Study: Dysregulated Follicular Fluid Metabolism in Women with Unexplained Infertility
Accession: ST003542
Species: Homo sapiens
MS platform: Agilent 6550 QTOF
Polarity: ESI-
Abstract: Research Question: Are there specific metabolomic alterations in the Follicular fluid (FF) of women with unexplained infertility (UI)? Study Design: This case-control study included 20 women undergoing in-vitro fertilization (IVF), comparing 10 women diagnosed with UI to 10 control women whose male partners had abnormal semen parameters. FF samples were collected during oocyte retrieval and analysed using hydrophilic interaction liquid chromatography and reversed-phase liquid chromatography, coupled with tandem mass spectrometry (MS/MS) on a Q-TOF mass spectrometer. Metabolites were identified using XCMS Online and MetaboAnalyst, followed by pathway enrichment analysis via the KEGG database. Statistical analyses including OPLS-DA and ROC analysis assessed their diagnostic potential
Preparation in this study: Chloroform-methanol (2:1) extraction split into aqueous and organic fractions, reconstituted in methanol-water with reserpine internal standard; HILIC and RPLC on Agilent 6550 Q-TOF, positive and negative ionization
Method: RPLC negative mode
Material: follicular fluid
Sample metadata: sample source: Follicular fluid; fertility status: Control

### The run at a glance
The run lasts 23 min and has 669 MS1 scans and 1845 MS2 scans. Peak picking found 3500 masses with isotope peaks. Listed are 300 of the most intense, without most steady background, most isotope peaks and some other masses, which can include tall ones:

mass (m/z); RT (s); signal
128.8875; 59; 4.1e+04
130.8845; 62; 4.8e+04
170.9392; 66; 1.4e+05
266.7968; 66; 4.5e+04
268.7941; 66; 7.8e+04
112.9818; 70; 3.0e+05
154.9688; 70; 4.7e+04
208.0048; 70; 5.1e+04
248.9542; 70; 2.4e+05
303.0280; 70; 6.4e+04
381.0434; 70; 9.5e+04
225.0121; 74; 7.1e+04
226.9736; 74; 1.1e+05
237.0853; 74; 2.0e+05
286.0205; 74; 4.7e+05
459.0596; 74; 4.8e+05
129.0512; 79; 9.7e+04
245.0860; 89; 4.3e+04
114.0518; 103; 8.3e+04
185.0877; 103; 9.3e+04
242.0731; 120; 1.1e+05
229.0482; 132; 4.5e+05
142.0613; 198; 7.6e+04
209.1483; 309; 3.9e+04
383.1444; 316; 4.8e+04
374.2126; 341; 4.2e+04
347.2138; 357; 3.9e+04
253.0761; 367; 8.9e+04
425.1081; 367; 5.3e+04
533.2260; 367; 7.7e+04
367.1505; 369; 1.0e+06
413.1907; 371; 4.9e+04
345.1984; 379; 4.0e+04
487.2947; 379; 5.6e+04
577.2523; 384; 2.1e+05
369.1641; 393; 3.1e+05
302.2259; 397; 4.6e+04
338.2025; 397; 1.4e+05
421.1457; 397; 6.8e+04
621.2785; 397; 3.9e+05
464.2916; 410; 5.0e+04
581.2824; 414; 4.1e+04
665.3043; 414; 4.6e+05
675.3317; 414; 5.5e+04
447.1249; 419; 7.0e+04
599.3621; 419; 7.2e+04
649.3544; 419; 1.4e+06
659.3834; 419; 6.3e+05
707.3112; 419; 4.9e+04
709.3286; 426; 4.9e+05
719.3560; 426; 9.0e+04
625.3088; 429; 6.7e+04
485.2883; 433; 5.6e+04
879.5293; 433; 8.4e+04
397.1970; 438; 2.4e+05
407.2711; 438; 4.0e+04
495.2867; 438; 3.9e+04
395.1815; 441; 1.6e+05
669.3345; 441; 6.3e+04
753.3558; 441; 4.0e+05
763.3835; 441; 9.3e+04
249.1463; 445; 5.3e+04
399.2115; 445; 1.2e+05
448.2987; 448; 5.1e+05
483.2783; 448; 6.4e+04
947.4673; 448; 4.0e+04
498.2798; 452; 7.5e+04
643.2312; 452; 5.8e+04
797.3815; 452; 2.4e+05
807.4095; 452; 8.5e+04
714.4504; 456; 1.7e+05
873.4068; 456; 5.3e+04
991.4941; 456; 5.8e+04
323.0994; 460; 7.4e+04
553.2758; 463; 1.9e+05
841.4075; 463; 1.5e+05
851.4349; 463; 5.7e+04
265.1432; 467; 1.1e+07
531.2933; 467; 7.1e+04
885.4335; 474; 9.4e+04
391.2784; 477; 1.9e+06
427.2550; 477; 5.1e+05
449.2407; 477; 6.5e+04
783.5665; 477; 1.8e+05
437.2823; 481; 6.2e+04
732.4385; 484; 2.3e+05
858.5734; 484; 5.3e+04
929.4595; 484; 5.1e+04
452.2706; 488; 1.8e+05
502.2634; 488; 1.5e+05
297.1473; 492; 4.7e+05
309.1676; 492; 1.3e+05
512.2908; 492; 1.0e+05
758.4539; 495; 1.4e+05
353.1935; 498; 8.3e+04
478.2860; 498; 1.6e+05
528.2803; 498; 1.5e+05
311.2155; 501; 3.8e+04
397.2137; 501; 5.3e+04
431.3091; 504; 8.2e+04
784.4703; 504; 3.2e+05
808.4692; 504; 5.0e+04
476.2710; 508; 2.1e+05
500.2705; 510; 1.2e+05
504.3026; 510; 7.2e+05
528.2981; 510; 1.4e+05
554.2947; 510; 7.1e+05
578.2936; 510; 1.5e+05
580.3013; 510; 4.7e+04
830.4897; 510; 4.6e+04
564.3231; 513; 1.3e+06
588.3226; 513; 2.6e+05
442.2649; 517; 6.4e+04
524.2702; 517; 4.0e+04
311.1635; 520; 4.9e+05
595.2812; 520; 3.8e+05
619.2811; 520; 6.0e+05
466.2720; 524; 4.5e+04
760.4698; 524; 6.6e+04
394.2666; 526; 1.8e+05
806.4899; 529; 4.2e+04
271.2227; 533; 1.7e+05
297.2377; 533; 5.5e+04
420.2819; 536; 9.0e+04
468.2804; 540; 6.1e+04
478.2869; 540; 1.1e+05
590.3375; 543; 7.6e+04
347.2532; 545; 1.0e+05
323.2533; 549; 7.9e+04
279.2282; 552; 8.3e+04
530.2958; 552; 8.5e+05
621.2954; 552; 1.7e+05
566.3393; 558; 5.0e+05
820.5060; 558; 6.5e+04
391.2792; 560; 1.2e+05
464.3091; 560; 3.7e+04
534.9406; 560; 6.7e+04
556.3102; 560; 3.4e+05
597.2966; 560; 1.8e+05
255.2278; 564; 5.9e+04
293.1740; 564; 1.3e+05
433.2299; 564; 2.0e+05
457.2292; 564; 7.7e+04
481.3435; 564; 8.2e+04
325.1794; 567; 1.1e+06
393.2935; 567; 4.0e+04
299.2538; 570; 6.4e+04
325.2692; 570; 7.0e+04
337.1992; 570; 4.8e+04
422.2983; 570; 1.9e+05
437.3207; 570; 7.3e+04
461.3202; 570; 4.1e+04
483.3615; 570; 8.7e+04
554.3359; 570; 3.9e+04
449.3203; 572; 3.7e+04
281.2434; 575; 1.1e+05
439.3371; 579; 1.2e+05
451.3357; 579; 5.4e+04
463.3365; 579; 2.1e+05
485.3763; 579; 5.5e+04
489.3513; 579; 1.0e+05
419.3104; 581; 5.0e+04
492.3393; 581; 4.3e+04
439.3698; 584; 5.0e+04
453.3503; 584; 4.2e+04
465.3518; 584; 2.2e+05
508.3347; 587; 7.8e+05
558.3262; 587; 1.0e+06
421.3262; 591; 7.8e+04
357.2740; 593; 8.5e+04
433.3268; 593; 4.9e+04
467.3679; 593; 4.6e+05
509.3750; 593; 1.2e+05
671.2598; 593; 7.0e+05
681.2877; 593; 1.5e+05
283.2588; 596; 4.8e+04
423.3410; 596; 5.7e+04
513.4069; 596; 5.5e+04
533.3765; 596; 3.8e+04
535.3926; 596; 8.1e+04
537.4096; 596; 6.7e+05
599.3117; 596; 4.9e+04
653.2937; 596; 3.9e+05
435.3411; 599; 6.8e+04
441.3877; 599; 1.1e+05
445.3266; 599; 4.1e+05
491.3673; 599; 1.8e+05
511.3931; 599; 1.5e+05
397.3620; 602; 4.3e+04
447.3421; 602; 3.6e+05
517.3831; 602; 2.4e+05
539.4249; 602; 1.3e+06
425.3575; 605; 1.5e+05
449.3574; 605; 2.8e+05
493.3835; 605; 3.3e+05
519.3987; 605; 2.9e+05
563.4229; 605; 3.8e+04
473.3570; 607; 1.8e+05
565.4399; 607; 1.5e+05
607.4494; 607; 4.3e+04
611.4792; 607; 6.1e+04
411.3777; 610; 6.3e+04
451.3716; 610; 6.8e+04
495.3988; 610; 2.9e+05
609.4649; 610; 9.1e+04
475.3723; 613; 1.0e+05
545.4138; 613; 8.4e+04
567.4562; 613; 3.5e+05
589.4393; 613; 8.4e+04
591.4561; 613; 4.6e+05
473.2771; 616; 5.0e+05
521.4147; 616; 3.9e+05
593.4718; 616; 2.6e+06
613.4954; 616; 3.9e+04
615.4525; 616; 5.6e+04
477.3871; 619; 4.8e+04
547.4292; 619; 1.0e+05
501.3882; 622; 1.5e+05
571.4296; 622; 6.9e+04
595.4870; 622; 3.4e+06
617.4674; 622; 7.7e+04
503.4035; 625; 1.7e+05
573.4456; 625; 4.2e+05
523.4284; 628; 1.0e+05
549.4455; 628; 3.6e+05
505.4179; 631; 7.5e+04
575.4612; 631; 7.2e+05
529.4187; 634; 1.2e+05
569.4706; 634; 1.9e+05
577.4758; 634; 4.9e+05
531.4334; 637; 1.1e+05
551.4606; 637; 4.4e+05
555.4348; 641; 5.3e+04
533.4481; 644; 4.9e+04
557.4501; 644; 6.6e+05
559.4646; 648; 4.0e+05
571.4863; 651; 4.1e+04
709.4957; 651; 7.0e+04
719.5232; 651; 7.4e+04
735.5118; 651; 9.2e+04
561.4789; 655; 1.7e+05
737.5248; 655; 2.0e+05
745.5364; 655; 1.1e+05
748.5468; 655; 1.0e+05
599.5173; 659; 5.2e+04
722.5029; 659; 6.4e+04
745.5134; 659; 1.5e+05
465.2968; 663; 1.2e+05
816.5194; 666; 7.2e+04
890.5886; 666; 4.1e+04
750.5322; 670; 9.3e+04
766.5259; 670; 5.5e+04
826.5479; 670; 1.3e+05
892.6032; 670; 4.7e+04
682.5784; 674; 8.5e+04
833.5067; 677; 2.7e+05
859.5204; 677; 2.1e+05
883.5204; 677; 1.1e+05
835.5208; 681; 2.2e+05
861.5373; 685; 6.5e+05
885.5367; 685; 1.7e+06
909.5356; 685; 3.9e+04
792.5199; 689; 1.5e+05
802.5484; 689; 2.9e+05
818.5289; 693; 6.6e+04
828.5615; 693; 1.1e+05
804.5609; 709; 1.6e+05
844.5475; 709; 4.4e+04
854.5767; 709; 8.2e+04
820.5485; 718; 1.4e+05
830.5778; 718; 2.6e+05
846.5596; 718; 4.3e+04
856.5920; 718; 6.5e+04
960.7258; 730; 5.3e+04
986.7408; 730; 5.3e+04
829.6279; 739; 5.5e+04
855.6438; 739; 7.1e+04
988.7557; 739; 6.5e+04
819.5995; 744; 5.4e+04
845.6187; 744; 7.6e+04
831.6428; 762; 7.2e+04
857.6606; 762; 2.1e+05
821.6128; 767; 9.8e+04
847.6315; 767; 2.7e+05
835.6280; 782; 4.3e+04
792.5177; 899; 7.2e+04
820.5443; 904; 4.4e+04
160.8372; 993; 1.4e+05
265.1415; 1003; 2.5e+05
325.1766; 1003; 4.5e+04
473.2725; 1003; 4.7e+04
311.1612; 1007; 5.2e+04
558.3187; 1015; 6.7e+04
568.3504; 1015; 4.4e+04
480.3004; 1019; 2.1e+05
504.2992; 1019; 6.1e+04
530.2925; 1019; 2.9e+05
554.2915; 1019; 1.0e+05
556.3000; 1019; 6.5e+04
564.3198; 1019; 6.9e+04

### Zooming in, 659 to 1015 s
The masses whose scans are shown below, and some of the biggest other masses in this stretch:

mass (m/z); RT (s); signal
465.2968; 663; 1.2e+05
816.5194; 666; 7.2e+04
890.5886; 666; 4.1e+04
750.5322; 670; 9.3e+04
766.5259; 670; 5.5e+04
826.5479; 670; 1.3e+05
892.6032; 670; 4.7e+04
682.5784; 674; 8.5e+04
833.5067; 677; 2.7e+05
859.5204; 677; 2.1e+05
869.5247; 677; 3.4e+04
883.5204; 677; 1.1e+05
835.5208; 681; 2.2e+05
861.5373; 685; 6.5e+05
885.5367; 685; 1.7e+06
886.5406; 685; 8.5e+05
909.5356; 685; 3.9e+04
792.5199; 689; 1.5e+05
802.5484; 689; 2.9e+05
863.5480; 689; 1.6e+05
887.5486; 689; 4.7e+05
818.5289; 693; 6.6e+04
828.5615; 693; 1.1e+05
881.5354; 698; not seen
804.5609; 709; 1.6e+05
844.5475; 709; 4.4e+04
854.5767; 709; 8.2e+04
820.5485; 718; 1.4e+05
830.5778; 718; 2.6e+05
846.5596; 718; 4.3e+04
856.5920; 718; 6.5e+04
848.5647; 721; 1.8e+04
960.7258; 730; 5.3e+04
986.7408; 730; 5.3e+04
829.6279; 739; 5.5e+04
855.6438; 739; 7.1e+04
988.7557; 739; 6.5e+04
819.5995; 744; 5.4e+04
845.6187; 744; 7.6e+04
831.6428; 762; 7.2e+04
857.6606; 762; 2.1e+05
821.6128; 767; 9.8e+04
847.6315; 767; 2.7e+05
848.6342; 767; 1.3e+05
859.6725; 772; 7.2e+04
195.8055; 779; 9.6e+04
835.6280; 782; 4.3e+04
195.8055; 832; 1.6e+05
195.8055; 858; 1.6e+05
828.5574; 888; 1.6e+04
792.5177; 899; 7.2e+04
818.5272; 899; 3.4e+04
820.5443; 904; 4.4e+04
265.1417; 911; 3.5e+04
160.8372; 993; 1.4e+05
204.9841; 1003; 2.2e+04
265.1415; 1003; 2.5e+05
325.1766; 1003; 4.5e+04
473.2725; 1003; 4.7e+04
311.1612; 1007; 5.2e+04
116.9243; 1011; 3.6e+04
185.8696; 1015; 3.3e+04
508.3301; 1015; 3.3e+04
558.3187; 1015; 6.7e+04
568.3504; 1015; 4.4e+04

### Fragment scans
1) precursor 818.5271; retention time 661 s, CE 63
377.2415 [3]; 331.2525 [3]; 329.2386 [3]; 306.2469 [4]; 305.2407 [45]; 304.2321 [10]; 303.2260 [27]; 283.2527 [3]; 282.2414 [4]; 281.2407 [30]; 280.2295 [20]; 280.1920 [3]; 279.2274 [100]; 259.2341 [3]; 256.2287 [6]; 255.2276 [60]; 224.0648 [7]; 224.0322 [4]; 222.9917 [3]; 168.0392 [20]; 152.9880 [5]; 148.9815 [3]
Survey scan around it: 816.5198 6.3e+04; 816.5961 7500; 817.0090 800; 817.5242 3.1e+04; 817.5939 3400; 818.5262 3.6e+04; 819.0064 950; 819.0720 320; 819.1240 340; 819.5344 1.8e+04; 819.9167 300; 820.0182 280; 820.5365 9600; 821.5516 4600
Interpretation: Tentative composition C44H78NNaO9P-. Another ion of the same compound would help confirm this.

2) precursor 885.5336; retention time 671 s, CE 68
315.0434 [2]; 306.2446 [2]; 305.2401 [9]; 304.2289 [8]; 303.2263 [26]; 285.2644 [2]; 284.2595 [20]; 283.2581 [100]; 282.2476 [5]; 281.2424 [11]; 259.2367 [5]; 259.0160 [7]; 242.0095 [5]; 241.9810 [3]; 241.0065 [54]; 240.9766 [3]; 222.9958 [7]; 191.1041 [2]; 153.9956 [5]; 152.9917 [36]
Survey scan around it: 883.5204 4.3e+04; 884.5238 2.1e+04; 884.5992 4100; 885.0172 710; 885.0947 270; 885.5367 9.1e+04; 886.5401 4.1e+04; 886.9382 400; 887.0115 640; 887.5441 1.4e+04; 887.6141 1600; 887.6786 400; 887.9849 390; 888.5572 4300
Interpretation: Ion formula C47H80O13P-; adduct and structure open. The selected precursor is its M+2 isotope peak.

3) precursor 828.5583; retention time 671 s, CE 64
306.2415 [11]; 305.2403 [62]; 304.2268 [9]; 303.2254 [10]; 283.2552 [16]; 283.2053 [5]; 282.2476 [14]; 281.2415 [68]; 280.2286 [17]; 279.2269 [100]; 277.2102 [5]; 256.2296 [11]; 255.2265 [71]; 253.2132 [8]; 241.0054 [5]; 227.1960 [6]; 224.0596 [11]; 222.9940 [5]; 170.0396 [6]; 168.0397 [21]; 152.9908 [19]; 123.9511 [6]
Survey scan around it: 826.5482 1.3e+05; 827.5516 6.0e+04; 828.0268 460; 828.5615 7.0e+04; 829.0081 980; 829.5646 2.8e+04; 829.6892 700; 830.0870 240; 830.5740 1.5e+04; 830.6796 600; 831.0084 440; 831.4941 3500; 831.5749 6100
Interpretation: Tentative composition C45H81NO10P-. The selected precursor is its M+2 isotope peak.

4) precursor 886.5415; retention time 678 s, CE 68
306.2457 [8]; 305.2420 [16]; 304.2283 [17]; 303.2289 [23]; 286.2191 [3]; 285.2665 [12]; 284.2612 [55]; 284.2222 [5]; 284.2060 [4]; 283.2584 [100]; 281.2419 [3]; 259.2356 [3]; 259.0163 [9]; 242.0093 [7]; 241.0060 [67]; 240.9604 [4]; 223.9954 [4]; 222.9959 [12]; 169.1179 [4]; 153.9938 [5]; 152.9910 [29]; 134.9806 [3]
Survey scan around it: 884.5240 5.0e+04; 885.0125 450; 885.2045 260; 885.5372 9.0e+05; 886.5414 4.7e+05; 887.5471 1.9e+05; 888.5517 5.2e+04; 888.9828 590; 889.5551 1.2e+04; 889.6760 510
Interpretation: Ion formula C47H82O13P-; adduct and structure open. The selected precursor is its M+1 isotope peak.

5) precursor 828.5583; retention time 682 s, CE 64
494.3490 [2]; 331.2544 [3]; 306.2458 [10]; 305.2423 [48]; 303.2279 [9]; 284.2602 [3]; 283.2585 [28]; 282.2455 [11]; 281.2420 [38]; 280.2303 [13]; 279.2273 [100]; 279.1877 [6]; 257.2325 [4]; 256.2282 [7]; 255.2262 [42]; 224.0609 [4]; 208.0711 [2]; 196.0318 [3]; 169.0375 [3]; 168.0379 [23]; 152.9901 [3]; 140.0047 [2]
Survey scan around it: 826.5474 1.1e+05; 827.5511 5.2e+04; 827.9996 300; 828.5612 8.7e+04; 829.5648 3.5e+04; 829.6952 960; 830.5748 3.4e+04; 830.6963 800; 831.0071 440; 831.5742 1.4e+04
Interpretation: Tentative composition C45H81NO10P-. The selected precursor is its M+2 isotope peak.

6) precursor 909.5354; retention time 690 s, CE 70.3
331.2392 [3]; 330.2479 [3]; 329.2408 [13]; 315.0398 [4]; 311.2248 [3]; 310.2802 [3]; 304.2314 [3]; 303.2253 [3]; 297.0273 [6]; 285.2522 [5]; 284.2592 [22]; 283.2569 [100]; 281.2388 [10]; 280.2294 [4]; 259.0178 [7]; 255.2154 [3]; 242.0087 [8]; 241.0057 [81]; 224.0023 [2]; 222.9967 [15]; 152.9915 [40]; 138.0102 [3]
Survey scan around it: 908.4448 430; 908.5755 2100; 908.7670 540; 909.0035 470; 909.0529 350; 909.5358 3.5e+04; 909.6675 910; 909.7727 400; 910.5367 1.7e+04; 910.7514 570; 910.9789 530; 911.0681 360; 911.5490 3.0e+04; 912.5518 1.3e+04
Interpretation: Tentative composition C47H83NaO13P-. Another ion of the same compound would help confirm this.

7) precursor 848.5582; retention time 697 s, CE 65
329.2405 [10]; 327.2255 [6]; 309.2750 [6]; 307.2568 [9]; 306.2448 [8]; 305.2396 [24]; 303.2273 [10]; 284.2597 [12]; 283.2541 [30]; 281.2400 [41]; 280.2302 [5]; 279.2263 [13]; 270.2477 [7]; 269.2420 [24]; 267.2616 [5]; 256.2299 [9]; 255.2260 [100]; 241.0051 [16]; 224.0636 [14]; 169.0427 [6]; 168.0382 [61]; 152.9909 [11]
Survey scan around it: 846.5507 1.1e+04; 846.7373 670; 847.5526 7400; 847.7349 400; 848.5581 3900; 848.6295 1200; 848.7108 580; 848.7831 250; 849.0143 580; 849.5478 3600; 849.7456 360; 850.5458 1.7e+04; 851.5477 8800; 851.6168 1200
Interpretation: Ion formula C44H83NO12P-; adduct and structure open. Another ion of the same compound would help confirm this.

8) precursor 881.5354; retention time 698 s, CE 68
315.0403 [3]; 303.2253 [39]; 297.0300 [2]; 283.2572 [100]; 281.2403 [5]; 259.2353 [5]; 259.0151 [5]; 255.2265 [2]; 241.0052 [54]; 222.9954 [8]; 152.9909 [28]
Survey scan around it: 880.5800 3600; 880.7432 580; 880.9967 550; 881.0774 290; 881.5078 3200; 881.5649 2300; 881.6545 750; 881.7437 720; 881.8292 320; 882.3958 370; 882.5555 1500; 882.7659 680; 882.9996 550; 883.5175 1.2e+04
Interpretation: Tentative composition C44H82O15P-.

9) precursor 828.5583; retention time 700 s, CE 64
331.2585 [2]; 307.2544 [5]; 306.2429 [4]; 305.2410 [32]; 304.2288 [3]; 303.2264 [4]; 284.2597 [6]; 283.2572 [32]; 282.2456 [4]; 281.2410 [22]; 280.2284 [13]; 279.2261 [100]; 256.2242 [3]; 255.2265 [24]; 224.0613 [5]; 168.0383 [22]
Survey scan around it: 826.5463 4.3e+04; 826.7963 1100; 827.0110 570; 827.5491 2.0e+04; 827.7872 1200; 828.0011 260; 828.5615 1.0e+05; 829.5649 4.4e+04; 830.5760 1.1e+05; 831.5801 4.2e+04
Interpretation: Ion formula C45H81NO10P-; adduct and structure open. The selected precursor is its M+2 isotope peak.

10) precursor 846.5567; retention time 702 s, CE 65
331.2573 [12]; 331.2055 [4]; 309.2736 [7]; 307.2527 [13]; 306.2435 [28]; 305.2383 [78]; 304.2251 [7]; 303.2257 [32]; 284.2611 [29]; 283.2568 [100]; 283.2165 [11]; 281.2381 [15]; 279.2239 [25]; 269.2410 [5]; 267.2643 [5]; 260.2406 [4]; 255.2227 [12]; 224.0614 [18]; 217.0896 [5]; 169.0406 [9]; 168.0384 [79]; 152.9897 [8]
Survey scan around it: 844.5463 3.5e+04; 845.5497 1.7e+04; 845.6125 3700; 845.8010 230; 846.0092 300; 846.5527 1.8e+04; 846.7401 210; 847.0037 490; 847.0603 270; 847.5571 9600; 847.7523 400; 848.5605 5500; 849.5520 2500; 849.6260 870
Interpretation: Tentative composition C48H81NO9P-.

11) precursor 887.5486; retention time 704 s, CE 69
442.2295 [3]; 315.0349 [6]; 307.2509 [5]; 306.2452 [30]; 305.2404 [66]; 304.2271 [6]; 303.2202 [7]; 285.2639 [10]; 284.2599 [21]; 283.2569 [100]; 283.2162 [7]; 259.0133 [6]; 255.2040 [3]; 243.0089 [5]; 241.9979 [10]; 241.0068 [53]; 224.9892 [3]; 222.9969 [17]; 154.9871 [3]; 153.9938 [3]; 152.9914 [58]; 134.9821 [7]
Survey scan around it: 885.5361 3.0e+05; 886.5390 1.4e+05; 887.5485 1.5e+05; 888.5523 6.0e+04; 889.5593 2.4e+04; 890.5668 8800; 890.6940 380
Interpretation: Tentative composition C47H82O13P-. The selected precursor is its M+2 isotope peak.

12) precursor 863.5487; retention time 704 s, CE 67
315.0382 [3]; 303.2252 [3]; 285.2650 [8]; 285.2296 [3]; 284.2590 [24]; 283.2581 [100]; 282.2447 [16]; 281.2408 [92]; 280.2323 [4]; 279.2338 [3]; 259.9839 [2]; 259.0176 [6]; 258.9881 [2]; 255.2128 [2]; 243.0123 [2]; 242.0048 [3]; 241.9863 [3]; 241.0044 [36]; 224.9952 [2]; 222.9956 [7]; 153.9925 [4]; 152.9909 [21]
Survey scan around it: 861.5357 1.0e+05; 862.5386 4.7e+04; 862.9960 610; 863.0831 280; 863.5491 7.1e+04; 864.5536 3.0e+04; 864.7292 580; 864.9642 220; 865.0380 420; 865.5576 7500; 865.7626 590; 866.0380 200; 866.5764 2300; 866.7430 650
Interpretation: Tentative composition C45H82O13P-. The selected precursor is its M+2 isotope peak.

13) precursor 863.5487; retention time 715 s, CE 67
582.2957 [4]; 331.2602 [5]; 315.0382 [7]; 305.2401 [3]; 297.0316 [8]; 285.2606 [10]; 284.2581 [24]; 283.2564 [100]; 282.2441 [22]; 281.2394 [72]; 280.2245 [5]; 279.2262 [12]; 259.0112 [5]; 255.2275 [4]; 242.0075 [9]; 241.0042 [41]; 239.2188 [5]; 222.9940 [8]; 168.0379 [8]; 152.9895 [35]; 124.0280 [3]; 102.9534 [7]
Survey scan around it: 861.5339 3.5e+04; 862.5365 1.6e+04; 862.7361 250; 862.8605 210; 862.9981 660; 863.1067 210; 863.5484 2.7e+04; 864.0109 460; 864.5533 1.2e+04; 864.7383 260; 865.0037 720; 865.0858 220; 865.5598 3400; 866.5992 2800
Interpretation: Tentative composition C45H82O13P-. The selected precursor is its M+2 isotope peak.

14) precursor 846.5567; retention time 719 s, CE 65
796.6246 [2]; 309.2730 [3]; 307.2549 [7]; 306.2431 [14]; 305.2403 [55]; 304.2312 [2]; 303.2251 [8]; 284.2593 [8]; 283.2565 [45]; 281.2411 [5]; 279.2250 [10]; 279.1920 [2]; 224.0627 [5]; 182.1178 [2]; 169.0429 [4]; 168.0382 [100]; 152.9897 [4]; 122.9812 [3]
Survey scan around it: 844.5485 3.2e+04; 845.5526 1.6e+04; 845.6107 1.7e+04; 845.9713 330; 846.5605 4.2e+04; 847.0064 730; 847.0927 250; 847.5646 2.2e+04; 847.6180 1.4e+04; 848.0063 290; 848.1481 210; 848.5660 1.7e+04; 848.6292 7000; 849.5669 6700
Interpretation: Tentative composition C48H81NO9P-.

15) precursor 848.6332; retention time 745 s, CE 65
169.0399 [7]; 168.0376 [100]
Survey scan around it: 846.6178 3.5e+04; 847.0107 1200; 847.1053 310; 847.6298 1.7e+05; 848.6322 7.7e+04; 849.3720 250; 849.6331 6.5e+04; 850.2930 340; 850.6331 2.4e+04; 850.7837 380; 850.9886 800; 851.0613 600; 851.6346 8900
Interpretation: Tentative composition C46H91NO10P-. Much of the strong signal is not assigned to this ion.

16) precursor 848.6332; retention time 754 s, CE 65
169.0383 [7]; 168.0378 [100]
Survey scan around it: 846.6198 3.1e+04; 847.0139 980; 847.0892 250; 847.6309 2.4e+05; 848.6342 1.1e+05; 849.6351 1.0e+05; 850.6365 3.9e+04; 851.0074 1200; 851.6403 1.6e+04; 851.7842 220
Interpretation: Tentative composition C46H91NO10P-. Much of the strong signal is not assigned to this ion.

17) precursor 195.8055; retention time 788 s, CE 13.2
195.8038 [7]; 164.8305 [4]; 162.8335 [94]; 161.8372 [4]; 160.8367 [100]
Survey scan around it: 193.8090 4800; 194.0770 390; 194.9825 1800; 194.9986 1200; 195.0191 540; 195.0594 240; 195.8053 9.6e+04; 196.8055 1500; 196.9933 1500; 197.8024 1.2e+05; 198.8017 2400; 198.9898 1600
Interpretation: Reads as inorganic or metal-containing ion.

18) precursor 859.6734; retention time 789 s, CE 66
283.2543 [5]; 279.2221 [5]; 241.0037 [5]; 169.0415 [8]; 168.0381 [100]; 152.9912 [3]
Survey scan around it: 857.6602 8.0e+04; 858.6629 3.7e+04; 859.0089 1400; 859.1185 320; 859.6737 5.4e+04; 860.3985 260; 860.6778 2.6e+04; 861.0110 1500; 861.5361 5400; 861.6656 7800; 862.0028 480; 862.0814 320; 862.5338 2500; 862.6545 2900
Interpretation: Tentative composition C48H94N2O8P-. The selected precursor is its M+2 isotope peak.

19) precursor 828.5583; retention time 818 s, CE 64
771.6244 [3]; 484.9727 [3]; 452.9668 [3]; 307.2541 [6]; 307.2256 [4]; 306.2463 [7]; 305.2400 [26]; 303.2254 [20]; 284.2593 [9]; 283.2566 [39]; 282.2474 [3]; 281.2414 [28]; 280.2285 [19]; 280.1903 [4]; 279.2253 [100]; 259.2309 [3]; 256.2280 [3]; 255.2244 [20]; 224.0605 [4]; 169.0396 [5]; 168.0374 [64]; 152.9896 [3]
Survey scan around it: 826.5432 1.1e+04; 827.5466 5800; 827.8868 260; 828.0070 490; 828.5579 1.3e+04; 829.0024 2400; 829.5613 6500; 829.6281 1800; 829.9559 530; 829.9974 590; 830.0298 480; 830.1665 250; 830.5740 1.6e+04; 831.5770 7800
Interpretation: Tentative composition C45H81NO10P-. The selected precursor is its M+2 isotope peak.

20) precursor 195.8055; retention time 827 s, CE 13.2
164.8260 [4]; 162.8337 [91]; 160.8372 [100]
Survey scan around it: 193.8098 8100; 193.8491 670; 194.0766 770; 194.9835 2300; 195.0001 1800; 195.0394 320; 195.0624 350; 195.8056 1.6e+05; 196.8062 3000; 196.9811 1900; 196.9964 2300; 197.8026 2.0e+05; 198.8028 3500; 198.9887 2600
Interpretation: Reads as inorganic or metal-containing ion.

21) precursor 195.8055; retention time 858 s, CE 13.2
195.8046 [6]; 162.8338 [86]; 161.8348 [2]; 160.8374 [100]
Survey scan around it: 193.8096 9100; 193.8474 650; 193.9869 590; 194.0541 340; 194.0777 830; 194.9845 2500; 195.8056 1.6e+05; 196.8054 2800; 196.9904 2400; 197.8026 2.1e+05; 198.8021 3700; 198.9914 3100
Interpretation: Reads as inorganic or metal-containing ion.

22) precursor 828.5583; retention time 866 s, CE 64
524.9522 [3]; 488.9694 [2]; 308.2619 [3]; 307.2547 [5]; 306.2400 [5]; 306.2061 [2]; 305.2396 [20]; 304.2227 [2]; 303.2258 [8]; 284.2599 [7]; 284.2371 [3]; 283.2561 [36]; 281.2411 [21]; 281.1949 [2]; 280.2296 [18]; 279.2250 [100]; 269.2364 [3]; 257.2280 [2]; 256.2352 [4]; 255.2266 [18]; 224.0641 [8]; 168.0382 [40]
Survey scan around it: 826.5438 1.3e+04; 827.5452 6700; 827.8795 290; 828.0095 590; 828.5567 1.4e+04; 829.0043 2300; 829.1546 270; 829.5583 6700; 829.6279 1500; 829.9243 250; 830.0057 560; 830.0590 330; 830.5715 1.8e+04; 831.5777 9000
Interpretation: Tentative composition C45H81NO10P-. The selected precursor is its M+2 isotope peak.

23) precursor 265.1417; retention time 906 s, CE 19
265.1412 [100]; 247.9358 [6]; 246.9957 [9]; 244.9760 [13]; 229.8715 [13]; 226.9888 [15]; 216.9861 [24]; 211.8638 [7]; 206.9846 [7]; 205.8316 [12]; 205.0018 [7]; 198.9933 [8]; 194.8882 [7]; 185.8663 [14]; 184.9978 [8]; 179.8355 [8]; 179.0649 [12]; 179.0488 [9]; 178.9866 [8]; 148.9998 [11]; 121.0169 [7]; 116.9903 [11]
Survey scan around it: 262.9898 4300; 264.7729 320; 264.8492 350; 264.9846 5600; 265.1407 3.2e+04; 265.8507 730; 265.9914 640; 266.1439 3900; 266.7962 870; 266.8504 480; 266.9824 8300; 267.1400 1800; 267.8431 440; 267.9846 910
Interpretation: Tentative composition C15H21O4-. A better scan would help confirm this.

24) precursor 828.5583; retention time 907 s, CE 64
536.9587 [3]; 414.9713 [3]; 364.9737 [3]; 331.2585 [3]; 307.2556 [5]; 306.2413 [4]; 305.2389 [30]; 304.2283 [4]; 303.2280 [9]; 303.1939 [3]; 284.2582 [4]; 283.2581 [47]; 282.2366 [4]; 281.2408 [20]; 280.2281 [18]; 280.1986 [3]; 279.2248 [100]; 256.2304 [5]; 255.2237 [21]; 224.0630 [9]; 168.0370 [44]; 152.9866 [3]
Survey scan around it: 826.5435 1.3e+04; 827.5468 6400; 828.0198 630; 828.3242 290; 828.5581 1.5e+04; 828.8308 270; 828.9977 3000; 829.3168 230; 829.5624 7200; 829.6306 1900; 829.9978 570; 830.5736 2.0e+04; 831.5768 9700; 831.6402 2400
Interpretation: Tentative composition C45H81NO10P-. The selected precursor is its M+2 isotope peak.

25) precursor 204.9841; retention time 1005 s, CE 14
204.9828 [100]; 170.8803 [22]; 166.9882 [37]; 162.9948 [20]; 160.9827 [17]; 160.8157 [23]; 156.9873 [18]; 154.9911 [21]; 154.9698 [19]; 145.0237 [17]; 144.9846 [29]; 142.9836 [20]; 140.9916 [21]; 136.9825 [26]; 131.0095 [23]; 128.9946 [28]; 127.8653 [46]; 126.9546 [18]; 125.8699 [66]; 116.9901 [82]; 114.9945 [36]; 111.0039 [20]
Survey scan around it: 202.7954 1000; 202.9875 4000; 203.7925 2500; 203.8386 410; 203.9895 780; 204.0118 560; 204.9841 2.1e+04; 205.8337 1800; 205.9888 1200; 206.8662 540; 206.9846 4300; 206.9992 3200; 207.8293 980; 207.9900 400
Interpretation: No confident match or formula.

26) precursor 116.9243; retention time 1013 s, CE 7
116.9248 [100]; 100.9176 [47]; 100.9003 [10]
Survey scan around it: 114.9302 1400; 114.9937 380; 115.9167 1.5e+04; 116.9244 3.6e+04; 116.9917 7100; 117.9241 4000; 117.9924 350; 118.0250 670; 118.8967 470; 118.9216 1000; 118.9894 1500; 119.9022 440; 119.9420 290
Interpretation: Reads as inorganic or metal-containing ion.

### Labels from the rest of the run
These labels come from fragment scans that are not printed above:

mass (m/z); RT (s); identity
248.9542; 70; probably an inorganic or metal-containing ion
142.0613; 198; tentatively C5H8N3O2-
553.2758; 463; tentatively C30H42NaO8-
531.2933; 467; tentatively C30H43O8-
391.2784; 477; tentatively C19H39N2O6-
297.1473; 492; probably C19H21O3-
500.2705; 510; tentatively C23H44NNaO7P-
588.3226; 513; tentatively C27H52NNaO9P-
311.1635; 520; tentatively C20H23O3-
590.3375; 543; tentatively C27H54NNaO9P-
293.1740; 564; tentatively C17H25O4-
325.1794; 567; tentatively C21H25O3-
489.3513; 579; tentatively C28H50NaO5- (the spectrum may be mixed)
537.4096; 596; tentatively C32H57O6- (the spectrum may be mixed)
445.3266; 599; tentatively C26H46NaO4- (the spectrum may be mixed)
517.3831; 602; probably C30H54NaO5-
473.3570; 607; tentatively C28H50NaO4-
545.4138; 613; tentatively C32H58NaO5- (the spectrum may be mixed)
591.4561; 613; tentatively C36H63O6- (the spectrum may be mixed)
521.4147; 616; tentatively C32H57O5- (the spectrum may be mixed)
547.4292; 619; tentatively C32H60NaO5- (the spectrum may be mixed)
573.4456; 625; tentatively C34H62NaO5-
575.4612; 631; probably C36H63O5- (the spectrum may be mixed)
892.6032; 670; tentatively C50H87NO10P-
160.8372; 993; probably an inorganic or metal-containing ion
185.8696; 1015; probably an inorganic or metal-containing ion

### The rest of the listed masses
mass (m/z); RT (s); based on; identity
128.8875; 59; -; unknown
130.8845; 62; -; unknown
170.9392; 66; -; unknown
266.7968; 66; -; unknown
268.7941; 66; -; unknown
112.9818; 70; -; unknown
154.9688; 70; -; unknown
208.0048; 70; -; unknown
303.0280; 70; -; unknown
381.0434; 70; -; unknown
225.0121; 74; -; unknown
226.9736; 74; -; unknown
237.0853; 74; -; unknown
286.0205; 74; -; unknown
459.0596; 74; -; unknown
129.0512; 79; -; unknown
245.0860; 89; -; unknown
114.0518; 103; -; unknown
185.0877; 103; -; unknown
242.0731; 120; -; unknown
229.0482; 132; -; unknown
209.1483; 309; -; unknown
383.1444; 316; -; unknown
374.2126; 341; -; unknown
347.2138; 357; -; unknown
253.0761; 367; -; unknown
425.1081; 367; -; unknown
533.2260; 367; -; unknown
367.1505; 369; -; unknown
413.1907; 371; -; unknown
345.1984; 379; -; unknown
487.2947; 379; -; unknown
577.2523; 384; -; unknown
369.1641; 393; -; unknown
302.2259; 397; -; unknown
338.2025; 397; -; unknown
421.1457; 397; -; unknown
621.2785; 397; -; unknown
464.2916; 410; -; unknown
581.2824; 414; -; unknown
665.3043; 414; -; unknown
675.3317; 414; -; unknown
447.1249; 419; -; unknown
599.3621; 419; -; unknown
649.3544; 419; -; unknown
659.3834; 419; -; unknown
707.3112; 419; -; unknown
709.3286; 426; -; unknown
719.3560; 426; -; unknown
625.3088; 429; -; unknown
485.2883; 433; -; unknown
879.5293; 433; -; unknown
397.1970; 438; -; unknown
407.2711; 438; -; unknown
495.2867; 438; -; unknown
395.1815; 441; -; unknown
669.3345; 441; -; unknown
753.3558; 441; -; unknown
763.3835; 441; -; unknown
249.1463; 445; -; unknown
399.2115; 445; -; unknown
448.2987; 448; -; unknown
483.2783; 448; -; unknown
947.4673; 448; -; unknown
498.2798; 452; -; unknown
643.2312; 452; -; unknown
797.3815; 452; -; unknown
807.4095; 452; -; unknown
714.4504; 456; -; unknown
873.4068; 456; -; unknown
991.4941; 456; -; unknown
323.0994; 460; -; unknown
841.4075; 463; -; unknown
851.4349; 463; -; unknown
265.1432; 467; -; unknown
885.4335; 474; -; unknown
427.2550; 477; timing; probably [M+Cl]- of the molecule that gives 391.2784 (tentatively C19H40N2O6)
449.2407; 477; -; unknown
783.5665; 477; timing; probably [2M-H]- of the molecule that gives 391.2784 (tentatively C19H40N2O6)
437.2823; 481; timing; probably [M+HCOO]- of the molecule that gives 391.2784 (tentatively C19H40N2O6)
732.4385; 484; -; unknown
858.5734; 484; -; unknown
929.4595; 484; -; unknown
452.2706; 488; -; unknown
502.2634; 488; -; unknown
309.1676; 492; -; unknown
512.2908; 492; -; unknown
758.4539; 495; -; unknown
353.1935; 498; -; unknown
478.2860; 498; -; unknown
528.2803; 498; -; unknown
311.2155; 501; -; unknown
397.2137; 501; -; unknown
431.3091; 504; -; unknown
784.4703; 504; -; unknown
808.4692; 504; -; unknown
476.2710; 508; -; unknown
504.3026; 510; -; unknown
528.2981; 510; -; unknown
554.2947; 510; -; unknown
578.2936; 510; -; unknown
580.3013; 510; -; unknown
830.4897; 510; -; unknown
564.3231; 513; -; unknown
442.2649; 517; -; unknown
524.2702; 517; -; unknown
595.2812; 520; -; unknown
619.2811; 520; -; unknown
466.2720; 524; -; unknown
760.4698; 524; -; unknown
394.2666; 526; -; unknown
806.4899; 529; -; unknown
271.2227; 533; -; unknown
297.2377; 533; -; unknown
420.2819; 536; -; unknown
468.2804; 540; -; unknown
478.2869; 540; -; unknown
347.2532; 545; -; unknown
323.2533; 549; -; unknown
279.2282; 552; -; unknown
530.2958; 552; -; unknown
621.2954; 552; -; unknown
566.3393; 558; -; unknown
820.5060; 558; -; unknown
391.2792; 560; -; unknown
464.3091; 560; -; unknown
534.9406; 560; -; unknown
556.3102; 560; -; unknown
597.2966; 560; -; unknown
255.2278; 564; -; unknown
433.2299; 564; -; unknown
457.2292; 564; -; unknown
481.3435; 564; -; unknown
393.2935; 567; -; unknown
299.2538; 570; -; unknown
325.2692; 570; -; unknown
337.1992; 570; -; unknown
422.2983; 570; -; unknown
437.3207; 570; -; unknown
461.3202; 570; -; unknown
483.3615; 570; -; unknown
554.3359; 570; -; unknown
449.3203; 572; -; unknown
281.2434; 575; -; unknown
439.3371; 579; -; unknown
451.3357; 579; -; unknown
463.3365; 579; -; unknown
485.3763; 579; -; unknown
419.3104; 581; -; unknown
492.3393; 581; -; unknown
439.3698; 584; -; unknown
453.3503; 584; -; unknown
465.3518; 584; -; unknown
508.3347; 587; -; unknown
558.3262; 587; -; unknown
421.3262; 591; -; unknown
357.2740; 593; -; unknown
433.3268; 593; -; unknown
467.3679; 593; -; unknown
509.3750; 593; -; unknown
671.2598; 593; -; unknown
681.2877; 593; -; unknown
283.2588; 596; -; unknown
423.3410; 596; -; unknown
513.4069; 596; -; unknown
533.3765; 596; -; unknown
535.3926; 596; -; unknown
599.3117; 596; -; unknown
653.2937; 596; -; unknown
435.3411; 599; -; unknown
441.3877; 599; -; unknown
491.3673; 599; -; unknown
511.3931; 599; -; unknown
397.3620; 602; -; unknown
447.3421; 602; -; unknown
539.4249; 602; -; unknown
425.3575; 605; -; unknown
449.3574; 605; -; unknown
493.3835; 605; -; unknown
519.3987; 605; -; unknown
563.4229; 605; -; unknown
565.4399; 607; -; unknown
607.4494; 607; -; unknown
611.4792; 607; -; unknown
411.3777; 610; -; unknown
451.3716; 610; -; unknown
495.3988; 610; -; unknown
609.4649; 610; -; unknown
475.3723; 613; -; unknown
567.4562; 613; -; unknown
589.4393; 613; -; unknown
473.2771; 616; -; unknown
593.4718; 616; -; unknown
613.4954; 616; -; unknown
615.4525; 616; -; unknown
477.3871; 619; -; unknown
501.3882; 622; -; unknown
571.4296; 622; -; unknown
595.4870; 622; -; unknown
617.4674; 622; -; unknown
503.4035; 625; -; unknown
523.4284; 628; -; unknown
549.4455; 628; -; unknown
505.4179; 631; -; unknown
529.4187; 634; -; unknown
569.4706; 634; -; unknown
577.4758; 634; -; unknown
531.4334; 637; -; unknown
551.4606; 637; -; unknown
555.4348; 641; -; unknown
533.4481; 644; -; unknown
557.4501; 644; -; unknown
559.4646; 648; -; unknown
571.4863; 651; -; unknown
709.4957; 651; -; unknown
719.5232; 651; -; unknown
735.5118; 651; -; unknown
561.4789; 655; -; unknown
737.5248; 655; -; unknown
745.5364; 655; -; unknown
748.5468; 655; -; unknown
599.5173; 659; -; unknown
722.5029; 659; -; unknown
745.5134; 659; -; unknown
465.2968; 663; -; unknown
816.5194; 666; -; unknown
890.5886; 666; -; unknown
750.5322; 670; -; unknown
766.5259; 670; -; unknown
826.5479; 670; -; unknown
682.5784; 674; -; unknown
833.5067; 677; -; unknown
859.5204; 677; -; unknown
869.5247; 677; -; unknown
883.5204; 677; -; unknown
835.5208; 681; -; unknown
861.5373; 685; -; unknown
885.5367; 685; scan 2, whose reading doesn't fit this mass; unknown
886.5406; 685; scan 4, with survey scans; probably an isotope peak of 885.5367
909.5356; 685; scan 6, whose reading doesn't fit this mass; unknown
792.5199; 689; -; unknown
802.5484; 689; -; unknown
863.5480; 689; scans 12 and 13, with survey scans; probably an isotope peak of 861.5373
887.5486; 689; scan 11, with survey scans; probably an isotope peak of 885.5367
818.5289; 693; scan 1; tentatively C44H78NNaO9P-
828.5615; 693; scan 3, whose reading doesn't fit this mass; unknown
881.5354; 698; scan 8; tentatively C44H82O15P- (not in the survey scan, so doubtful)
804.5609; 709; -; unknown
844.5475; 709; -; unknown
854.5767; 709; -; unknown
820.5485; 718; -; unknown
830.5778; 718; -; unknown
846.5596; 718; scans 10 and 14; tentatively C48H81NO9P-
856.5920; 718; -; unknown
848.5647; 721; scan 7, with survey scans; probably an isotope peak of 846.5596, and not the ion that its scan alone suggests
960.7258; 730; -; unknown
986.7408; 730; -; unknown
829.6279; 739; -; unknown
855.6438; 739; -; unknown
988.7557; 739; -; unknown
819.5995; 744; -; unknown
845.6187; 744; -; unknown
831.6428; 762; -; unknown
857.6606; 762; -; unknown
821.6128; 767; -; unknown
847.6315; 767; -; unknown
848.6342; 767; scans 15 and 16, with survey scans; probably an isotope peak of 847.6315, and not the ion that its scan alone suggests
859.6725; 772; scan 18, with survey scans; probably an isotope peak of 857.6606
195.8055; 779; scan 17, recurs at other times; probably an inorganic or metal-containing ion (perhaps background, or a peak's tail)
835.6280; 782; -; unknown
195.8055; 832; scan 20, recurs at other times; probably an inorganic or metal-containing ion (perhaps background, or a peak's tail)
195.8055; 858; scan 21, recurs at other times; probably an inorganic or metal-containing ion (perhaps background, or a peak's tail)
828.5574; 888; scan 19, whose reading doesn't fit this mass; unknown
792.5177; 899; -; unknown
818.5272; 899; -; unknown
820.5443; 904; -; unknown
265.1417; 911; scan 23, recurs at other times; tentatively C15H21O4- (perhaps background, or a peak's tail)
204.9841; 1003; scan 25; unknown
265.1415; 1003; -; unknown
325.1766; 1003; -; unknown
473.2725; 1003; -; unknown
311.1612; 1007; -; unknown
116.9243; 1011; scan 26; probably an inorganic or metal-containing ion
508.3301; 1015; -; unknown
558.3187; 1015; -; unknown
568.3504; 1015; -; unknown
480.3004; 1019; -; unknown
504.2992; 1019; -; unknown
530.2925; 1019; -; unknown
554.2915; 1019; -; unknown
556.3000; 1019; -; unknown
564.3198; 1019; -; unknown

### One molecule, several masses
- At 477 s, 4 masses probably come from one molecule, C19H40N2O6: 391.2784 [M-H]-, 437.2823 [M+HCOO]-, 427.2550 [M+Cl]- and 783.5665 [2M-H]-.